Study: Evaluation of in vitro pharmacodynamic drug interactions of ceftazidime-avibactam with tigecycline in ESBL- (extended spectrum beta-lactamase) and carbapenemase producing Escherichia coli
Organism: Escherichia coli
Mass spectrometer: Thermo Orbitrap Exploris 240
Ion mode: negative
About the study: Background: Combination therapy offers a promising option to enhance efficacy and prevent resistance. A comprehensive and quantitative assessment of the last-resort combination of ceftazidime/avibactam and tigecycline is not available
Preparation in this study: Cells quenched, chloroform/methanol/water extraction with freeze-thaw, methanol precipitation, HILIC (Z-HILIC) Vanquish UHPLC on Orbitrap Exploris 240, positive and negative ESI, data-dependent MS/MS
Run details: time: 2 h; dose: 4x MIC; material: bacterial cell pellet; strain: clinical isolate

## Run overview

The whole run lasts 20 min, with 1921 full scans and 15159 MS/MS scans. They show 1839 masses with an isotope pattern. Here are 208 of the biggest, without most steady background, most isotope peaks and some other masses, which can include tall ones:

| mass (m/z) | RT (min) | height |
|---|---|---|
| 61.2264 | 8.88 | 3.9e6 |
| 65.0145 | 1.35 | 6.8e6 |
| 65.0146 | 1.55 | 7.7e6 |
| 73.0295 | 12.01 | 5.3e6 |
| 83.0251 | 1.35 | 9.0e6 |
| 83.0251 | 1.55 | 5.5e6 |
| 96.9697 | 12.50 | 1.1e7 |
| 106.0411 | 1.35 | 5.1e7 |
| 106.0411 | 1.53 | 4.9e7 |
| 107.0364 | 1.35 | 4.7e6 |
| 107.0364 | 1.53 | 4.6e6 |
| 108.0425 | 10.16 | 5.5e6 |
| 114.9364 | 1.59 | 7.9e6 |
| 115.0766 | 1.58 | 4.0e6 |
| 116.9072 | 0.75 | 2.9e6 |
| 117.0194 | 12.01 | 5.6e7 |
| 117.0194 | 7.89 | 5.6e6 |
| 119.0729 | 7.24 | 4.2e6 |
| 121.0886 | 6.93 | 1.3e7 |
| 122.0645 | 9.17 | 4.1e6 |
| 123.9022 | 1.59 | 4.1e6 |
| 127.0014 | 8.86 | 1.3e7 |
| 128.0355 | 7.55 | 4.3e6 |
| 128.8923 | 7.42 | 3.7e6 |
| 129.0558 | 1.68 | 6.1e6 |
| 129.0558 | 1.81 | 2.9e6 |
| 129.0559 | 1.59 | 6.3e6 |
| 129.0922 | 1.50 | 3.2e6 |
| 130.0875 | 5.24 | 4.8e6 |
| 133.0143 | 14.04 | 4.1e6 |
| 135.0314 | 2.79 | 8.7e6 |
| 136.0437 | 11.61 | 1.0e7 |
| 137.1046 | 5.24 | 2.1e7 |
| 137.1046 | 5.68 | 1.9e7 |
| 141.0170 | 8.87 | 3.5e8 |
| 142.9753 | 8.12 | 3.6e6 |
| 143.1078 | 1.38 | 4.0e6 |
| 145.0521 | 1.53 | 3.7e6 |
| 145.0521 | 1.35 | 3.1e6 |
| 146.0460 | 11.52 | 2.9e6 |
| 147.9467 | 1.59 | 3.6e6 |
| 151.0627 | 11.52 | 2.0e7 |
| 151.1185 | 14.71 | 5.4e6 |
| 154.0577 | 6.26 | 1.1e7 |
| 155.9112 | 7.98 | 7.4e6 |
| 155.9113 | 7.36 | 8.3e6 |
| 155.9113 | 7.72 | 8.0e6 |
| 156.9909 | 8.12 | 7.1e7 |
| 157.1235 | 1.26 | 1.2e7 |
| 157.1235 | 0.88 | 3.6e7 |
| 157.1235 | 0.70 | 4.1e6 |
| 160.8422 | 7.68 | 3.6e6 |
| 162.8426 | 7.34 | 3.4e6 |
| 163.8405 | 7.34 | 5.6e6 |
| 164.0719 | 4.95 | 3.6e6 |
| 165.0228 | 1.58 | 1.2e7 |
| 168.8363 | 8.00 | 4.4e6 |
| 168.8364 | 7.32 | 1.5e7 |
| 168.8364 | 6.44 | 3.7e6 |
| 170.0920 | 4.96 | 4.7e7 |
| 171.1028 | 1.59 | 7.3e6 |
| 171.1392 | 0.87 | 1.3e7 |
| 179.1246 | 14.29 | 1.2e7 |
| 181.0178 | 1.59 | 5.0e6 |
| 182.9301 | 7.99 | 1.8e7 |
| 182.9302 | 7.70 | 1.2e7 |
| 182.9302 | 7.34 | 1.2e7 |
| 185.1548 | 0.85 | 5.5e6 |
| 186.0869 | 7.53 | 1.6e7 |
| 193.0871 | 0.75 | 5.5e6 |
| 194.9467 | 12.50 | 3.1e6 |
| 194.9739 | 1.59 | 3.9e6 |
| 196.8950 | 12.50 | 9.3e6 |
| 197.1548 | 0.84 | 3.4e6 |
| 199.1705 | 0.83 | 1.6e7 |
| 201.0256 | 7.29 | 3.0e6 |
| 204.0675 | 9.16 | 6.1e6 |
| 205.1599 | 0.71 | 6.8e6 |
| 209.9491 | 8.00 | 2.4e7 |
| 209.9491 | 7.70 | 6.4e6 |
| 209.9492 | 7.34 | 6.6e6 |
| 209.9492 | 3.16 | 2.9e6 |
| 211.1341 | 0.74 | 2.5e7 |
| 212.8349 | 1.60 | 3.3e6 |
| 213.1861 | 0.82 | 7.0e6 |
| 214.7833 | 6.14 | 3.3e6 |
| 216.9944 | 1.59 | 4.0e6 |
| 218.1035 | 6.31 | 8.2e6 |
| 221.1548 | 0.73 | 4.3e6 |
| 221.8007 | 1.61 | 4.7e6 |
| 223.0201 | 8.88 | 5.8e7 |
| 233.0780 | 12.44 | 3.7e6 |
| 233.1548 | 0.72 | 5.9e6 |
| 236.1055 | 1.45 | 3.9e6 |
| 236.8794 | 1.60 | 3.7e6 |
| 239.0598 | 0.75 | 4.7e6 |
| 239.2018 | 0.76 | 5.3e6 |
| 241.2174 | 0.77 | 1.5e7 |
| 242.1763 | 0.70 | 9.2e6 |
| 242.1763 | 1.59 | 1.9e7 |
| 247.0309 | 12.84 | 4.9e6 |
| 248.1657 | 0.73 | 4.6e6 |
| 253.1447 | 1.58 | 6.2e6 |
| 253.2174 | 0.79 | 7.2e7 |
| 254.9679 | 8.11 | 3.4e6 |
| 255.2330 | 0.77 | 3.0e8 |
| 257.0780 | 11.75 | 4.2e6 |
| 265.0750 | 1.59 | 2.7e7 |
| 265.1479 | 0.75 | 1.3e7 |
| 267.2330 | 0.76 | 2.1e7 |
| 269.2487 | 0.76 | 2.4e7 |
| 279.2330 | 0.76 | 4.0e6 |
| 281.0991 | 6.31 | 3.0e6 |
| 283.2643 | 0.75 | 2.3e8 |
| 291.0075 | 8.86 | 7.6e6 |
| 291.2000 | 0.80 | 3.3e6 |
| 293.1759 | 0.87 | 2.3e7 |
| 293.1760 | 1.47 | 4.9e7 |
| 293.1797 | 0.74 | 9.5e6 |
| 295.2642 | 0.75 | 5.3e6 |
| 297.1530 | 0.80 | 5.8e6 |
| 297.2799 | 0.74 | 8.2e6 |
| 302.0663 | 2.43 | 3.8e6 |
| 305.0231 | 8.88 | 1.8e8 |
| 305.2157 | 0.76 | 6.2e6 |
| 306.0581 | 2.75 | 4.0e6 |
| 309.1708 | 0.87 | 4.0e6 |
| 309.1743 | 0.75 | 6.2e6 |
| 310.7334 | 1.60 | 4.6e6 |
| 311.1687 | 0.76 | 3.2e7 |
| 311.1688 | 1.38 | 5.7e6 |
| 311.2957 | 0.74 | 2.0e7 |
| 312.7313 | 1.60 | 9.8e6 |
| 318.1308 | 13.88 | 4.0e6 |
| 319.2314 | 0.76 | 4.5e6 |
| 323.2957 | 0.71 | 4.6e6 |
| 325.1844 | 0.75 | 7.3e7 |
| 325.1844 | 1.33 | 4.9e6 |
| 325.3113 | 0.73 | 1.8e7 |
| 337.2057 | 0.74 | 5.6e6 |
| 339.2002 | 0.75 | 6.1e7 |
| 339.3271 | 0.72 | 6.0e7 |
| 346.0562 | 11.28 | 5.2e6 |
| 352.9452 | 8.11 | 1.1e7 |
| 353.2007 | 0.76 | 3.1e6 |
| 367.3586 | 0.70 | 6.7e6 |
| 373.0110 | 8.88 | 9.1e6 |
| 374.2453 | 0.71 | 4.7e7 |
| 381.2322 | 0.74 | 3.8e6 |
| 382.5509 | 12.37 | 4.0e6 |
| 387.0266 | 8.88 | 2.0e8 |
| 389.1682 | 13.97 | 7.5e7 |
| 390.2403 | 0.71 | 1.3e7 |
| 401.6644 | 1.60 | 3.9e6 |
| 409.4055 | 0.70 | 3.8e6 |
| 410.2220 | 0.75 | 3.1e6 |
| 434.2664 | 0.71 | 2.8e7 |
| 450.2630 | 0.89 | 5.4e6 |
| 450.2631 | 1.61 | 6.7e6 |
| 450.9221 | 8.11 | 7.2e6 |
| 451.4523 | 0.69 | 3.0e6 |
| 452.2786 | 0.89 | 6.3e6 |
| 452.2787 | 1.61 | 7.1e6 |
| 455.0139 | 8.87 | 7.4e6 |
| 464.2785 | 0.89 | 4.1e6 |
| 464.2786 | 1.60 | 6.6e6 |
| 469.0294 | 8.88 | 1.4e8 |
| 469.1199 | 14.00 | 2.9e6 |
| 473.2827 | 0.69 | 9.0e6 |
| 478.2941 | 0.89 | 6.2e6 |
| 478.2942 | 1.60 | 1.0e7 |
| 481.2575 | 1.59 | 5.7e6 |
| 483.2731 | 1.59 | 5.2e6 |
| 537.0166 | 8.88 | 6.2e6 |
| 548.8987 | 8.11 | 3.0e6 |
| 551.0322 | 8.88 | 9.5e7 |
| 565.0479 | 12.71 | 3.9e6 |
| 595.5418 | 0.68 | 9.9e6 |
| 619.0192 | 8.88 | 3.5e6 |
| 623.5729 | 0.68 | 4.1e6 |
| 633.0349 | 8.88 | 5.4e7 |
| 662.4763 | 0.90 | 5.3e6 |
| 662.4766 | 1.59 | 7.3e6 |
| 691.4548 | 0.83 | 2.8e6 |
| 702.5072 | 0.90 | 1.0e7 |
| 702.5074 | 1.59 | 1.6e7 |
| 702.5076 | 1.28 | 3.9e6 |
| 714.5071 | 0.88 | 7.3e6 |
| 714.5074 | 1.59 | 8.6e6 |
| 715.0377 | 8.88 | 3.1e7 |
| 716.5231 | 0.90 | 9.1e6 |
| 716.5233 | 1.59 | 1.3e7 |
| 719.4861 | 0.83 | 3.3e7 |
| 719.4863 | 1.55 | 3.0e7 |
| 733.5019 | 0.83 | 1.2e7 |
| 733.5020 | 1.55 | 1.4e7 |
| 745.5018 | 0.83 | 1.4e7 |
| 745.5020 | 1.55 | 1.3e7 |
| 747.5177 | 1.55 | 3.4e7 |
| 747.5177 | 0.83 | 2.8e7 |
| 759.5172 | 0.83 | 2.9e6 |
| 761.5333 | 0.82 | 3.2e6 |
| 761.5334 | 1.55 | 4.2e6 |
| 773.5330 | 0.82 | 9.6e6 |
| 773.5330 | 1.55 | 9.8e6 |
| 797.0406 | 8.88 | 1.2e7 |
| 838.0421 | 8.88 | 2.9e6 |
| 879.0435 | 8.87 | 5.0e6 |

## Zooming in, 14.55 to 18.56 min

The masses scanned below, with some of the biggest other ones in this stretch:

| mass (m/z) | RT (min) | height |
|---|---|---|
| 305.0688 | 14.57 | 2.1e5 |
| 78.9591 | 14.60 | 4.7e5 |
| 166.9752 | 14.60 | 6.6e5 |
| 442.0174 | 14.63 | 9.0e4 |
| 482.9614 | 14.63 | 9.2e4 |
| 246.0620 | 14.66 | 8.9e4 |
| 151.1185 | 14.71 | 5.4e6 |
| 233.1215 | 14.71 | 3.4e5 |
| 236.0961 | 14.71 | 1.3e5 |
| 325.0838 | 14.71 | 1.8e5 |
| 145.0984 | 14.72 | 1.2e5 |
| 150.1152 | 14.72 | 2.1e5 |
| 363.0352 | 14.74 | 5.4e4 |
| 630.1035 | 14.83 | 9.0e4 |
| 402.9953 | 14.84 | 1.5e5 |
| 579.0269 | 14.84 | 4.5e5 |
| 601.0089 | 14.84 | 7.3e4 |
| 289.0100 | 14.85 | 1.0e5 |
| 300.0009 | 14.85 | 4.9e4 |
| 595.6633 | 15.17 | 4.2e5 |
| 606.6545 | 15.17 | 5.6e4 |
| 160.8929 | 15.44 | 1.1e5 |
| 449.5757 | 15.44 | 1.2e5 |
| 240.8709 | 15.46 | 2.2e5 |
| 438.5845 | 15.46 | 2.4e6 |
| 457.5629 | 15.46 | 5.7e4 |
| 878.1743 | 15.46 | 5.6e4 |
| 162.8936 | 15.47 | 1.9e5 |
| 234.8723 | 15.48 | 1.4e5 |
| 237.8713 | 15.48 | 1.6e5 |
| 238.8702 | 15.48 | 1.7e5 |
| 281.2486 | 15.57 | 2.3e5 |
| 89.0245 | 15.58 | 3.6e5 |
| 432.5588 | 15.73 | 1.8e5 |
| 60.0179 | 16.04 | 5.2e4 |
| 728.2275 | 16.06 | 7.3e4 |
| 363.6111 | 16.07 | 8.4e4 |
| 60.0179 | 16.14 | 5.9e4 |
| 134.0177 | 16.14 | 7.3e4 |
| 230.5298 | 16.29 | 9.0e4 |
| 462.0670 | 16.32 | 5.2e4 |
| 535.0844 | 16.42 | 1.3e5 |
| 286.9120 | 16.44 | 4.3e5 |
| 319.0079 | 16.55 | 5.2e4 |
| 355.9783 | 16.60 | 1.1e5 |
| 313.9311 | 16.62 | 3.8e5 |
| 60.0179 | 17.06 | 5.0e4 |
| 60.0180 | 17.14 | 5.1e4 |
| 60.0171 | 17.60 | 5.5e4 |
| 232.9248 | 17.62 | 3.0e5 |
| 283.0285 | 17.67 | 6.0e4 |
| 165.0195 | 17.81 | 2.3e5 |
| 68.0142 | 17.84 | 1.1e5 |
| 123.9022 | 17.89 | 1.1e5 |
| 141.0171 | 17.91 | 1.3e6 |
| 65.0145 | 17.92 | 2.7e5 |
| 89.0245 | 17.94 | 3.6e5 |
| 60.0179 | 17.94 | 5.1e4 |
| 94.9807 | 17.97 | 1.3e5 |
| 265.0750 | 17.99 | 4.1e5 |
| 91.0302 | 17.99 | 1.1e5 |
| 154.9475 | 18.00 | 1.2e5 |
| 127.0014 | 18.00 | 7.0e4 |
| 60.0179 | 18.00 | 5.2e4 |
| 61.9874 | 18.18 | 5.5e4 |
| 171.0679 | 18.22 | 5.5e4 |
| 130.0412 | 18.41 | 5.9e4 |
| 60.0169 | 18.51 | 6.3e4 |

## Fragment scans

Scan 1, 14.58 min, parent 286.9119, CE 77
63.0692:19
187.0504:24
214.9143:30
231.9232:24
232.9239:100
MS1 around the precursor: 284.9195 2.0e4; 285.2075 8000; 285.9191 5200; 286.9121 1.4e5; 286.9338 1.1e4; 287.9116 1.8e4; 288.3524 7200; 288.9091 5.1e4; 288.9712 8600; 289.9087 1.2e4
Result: Reads as inorganic or metal-containing ion.

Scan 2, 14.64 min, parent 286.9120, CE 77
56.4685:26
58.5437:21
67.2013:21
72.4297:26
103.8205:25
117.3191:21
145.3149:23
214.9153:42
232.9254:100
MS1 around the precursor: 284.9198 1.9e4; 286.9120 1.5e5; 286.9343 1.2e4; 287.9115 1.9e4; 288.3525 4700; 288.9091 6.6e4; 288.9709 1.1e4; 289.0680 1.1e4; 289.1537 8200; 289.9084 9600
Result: Reads as inorganic or metal-containing ion. This scan alone may not settle the call.

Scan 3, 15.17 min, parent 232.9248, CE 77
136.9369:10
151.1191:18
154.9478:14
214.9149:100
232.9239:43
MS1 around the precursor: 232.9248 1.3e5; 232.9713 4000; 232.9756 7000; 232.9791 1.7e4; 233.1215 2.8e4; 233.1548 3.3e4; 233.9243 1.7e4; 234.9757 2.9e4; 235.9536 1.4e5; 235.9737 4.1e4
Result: Reads as inorganic or metal-containing ion.

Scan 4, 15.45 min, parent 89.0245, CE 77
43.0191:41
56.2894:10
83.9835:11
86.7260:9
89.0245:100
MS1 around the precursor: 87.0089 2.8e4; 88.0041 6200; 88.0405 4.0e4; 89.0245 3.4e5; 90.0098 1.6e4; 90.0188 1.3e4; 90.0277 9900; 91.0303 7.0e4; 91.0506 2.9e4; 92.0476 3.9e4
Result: Composition C3H5O3-; not identified further. This scan alone may not settle the call.
Annotated peaks:
43.0191 = C2H3O- (CH2O2 lost)
89.0245 = C3H5O3- precursor

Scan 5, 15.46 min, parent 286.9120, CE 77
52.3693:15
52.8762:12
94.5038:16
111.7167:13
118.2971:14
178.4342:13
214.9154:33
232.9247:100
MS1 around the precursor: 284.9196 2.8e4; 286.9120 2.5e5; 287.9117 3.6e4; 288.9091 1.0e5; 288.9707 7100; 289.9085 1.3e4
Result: Reads as inorganic or metal-containing ion. This scan alone may not settle the call.

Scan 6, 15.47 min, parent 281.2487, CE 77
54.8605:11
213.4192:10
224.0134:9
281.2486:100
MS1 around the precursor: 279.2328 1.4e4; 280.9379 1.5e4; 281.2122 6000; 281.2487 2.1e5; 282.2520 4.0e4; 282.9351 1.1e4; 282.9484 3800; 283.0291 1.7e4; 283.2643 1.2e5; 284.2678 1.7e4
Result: Composition C18H33O2-; not identified further. This scan alone may not settle the call.

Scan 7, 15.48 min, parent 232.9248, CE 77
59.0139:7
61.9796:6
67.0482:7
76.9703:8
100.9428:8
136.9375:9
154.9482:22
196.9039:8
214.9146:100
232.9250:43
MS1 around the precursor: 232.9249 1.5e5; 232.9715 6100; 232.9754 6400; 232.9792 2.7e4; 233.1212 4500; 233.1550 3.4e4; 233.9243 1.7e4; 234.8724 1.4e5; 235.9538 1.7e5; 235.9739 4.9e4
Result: Reads as inorganic or metal-containing ion.

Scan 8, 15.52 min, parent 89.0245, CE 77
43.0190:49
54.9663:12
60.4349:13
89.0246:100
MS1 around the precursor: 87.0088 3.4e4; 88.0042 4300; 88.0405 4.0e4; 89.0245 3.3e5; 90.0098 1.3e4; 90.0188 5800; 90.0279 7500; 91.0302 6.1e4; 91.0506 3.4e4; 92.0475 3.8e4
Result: Composition C3H5O3-; not identified further. This scan alone may not settle the call.
Annotated peaks:
43.0190 = C2H3O- (CH2O2 lost)
89.0246 = C3H5O3- precursor

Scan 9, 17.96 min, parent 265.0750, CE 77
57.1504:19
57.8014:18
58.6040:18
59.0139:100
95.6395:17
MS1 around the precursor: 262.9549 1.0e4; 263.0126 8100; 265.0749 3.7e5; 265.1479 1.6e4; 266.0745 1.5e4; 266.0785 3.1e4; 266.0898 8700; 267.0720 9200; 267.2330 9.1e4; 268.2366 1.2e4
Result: Ion C10H17O6S-, likely [M-H]- of C10H18O6S; structure open. This scan alone may not settle the call.
Annotated peaks:
59.0139 = C2H3O2-

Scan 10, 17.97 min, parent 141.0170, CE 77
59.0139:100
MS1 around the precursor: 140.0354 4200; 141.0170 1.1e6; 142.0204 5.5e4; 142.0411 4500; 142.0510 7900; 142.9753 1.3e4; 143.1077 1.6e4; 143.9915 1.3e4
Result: Tentative composition C4H6NaO4-. Another ion of the same compound would help confirm this.
Annotated peaks:
59.0139 = C2H3O2- (C2H3NaO2 lost)

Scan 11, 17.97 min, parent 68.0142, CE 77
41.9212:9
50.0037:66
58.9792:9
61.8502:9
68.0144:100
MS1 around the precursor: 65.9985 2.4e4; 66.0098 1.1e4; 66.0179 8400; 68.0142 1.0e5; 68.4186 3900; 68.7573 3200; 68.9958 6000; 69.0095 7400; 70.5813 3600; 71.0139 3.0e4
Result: Ion C3H2NO-, likely [M-H]- of C3H3NO; structure open.
Structure candidates for C3H3NO [M-H]-, most likely first:
2-aminocycloprop-2-en-1-one, Nc1cc1=O 0.26
Propiolamide, C#CC(N)=O 0.06
2-hydroxyprop-2-enenitrile, C=C(O)C#N 0.03
not listed 0.65
Annotated peaks:
50.0037 = C3N- (H2O lost)
68.0144 = C3H2NO- precursor

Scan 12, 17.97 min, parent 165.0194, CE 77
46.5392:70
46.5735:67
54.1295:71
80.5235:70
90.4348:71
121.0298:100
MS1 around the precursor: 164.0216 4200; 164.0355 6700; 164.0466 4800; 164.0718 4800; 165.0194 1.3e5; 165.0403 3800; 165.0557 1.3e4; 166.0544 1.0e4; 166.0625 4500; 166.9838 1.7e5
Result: Composition C8H5O4-; not identified further. This scan alone may not settle the call. Much of the strong signal is not assigned to this ion.

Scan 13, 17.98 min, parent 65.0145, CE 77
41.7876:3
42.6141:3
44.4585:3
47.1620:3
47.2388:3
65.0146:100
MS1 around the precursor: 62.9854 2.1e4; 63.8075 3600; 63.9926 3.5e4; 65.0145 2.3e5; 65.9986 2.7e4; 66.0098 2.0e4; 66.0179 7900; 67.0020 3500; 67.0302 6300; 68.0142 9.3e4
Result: Composition C3HN2-; not identified further. This scan alone may not settle the call.

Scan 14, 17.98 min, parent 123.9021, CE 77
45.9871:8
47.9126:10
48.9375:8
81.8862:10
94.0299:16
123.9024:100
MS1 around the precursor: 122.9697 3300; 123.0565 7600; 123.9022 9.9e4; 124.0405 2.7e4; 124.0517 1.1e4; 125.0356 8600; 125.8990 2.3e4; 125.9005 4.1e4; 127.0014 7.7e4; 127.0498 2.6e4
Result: Reads as inorganic or metal-containing ion.

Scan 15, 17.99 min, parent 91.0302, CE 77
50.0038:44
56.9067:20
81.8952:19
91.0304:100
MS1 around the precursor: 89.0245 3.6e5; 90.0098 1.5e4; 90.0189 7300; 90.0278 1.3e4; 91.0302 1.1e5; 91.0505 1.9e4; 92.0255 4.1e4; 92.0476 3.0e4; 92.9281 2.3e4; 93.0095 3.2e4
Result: Ion C5H3N2-, likely [M-H]- of C5H4N2; structure open.
Structure candidates for C5H4N2 [M-H]-, most likely first:
Pyrrole-2-carbonitrile, N#Cc1ccc[nH]1 0.37
1H-pyrrole-3-carbonitrile, N#Cc1cc[nH]c1 0.06
not listed 0.57
Annotated peaks:
50.0038 = C3N- (C2H3N lost)
91.0304 = C5H3N2- precursor

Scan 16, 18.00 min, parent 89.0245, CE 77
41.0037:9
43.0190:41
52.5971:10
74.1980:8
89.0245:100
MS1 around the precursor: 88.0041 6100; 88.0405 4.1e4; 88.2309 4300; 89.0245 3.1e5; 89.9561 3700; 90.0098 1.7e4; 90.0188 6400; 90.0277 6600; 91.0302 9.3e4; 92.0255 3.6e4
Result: Composition C3H5O3-; not identified further.
Annotated peaks:
41.0037 = C2HO- (CH4O2 lost)
43.0190 = C2H3O- (CH2O2 lost)
89.0245 = C3H5O3- precursor

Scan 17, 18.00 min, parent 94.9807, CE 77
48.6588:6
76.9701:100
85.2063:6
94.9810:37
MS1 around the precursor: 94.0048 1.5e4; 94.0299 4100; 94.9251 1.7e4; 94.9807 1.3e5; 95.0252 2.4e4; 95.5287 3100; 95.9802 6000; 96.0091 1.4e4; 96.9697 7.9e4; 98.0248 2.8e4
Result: Composition CH3O3S-; not identified further. This scan alone may not settle the call.
Structure candidates for CH4O3S [M-H]-, most likely first:
Methanesulfonic acid, CS(=O)(=O)O 0.26
C=S(=O)(O)O 0.06
hydroxymethanesulfinic acid, O=S(O)CO 0.03
not listed 0.65
Annotated peaks:
76.9701 = CHO2S- (H2O lost)
94.9810 = CH3O3S- precursor

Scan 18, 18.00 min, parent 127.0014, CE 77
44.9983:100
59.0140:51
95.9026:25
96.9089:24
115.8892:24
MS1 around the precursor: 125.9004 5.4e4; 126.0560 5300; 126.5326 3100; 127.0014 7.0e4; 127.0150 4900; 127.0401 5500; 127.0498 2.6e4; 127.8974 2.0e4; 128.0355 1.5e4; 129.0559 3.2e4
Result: Probably not a sample metabolite as such: salt cluster ion, C3H4O4Na-. This scan alone may not settle the call.

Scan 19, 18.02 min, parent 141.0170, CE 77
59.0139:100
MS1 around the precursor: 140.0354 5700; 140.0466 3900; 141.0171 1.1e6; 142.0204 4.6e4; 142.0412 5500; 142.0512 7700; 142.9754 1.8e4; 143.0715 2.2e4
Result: Tentative composition C4H6NaO4-. Another ion of the same compound would help confirm this.
Annotated peaks:
59.0139 = C2H3O2- (C2H3NaO2 lost)

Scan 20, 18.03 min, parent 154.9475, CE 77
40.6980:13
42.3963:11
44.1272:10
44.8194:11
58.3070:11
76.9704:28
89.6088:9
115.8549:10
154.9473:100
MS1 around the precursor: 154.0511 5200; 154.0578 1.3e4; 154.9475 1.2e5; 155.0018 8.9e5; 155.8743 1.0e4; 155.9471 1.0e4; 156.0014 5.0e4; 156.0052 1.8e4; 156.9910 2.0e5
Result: Tentative composition C2H3O4S2-. This scan alone may not settle the call. The spectrum may be mixed.

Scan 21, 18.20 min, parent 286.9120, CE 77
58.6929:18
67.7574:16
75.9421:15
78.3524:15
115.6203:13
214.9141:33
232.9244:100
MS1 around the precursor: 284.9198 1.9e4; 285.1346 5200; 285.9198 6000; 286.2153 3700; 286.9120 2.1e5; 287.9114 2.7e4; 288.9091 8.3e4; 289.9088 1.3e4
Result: Reads as inorganic or metal-containing ion. This scan alone may not settle the call.

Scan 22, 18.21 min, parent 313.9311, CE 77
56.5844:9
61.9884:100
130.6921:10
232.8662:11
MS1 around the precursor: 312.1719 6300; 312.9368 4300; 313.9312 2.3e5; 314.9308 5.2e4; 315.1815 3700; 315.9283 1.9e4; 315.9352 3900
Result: Reads as inorganic or metal-containing ion. This scan alone may not settle the call.

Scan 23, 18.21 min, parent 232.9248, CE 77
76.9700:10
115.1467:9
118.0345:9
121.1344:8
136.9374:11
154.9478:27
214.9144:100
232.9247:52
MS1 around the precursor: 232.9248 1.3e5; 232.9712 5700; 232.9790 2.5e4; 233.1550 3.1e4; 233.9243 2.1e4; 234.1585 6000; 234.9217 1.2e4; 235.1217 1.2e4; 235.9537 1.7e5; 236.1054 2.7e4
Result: Reads as inorganic or metal-containing ion.

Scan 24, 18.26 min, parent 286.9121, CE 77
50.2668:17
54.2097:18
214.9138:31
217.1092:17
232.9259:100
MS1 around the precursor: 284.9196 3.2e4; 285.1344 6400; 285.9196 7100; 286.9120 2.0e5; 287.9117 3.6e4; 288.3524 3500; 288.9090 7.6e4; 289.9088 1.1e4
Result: Reads as inorganic or metal-containing ion. This scan alone may not settle the call.

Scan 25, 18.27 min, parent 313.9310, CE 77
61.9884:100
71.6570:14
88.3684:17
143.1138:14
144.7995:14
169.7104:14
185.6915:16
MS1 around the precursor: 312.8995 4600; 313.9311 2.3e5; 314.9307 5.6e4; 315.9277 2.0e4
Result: Reads as inorganic or metal-containing ion. This scan alone may not settle the call.

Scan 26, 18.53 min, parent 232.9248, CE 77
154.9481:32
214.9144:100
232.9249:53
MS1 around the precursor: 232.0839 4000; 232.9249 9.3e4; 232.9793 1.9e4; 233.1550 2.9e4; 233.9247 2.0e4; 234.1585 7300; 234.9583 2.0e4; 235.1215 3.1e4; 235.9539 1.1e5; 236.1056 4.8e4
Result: Reads as inorganic or metal-containing ion. This scan alone may not settle the call.

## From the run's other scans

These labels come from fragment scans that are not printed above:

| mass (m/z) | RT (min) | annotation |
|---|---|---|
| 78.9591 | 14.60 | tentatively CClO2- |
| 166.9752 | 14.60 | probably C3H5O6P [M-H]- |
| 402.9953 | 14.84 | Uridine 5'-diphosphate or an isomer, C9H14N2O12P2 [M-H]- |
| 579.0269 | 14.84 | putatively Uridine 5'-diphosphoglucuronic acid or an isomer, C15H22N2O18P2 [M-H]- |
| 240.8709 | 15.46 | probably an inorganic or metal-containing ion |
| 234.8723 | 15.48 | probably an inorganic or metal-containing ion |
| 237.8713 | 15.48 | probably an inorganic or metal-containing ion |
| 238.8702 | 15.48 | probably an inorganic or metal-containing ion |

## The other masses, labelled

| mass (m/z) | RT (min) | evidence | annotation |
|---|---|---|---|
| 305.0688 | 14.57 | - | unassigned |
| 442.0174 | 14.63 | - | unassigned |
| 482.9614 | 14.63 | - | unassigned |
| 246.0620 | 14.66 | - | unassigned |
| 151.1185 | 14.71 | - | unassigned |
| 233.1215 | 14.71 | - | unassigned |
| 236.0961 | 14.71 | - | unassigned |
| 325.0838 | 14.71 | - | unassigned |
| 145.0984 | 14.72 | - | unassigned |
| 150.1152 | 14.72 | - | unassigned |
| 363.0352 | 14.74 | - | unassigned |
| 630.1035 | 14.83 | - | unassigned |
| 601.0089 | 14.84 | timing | probably [M+Na-2H]- of the molecule that gives 579.0269 (putatively Uridine 5'-diphosphoglucuronic acid or an isomer) |
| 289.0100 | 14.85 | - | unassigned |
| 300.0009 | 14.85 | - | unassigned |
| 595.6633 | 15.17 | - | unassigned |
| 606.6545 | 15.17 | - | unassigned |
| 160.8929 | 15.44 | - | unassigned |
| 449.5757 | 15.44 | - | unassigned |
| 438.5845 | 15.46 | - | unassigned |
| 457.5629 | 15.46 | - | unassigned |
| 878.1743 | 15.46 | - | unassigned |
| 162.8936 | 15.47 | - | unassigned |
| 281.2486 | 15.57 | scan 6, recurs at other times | probably C18H33O2- (perhaps background, or a peak's tail) |
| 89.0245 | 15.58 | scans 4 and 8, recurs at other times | probably C3H5O3- (perhaps background, or a peak's tail) |
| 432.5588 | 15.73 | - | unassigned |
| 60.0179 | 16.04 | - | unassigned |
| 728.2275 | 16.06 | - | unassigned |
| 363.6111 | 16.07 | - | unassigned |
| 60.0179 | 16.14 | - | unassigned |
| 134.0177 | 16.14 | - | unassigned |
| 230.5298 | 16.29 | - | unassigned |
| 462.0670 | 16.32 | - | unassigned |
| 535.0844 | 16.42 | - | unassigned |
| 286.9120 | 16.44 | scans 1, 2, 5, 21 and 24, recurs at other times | probably an inorganic or metal-containing ion (perhaps background, or a peak's tail) |
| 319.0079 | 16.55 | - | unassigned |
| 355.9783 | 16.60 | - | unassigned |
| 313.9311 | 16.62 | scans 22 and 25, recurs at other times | probably an inorganic or metal-containing ion (perhaps background, or a peak's tail) |
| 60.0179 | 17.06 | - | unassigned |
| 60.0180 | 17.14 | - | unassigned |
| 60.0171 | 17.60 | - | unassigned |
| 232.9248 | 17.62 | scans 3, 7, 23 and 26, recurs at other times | probably an inorganic or metal-containing ion (perhaps background, or a peak's tail) |
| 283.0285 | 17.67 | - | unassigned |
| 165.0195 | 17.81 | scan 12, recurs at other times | probably C8H5O4- (the spectrum may be mixed) (perhaps background, or a peak's tail) |
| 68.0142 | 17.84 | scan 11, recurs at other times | probably C3H3NO [M-H]- (perhaps background, or a peak's tail) |
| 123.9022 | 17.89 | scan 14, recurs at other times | probably an inorganic or metal-containing ion (perhaps background, or a peak's tail) |
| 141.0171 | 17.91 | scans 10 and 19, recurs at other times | tentatively C4H6NaO4- (perhaps background, or a peak's tail) |
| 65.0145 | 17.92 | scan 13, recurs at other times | probably C3HN2- (perhaps background, or a peak's tail) |
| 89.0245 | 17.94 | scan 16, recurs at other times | C3H5O3- (perhaps background, or a peak's tail) |
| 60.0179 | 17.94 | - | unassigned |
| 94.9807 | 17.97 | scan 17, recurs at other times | probably CH3O3S- (perhaps background, or a peak's tail) |
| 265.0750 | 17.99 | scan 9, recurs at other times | probably C10H18O6S [M-H]- (perhaps background, or a peak's tail) |
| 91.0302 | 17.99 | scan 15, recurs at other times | probably C5H4N2 [M-H]- (perhaps background, or a peak's tail) |
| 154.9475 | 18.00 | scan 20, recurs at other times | tentatively C2H3O4S2- (the spectrum may be mixed) (perhaps background, or a peak's tail) |
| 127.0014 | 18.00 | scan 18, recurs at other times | probably a salt cluster ion (perhaps background, or a peak's tail) |
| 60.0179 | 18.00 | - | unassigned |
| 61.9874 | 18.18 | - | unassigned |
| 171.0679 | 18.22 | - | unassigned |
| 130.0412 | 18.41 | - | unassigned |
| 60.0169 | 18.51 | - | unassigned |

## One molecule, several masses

- At 14.84 min, 2 masses probably come from one molecule, putatively Uridine 5'-diphosphoglucuronic acid or an isomer (C15H22N2O18P2): 579.0269 [M-H]- and 601.0089 [M+Na-2H]-.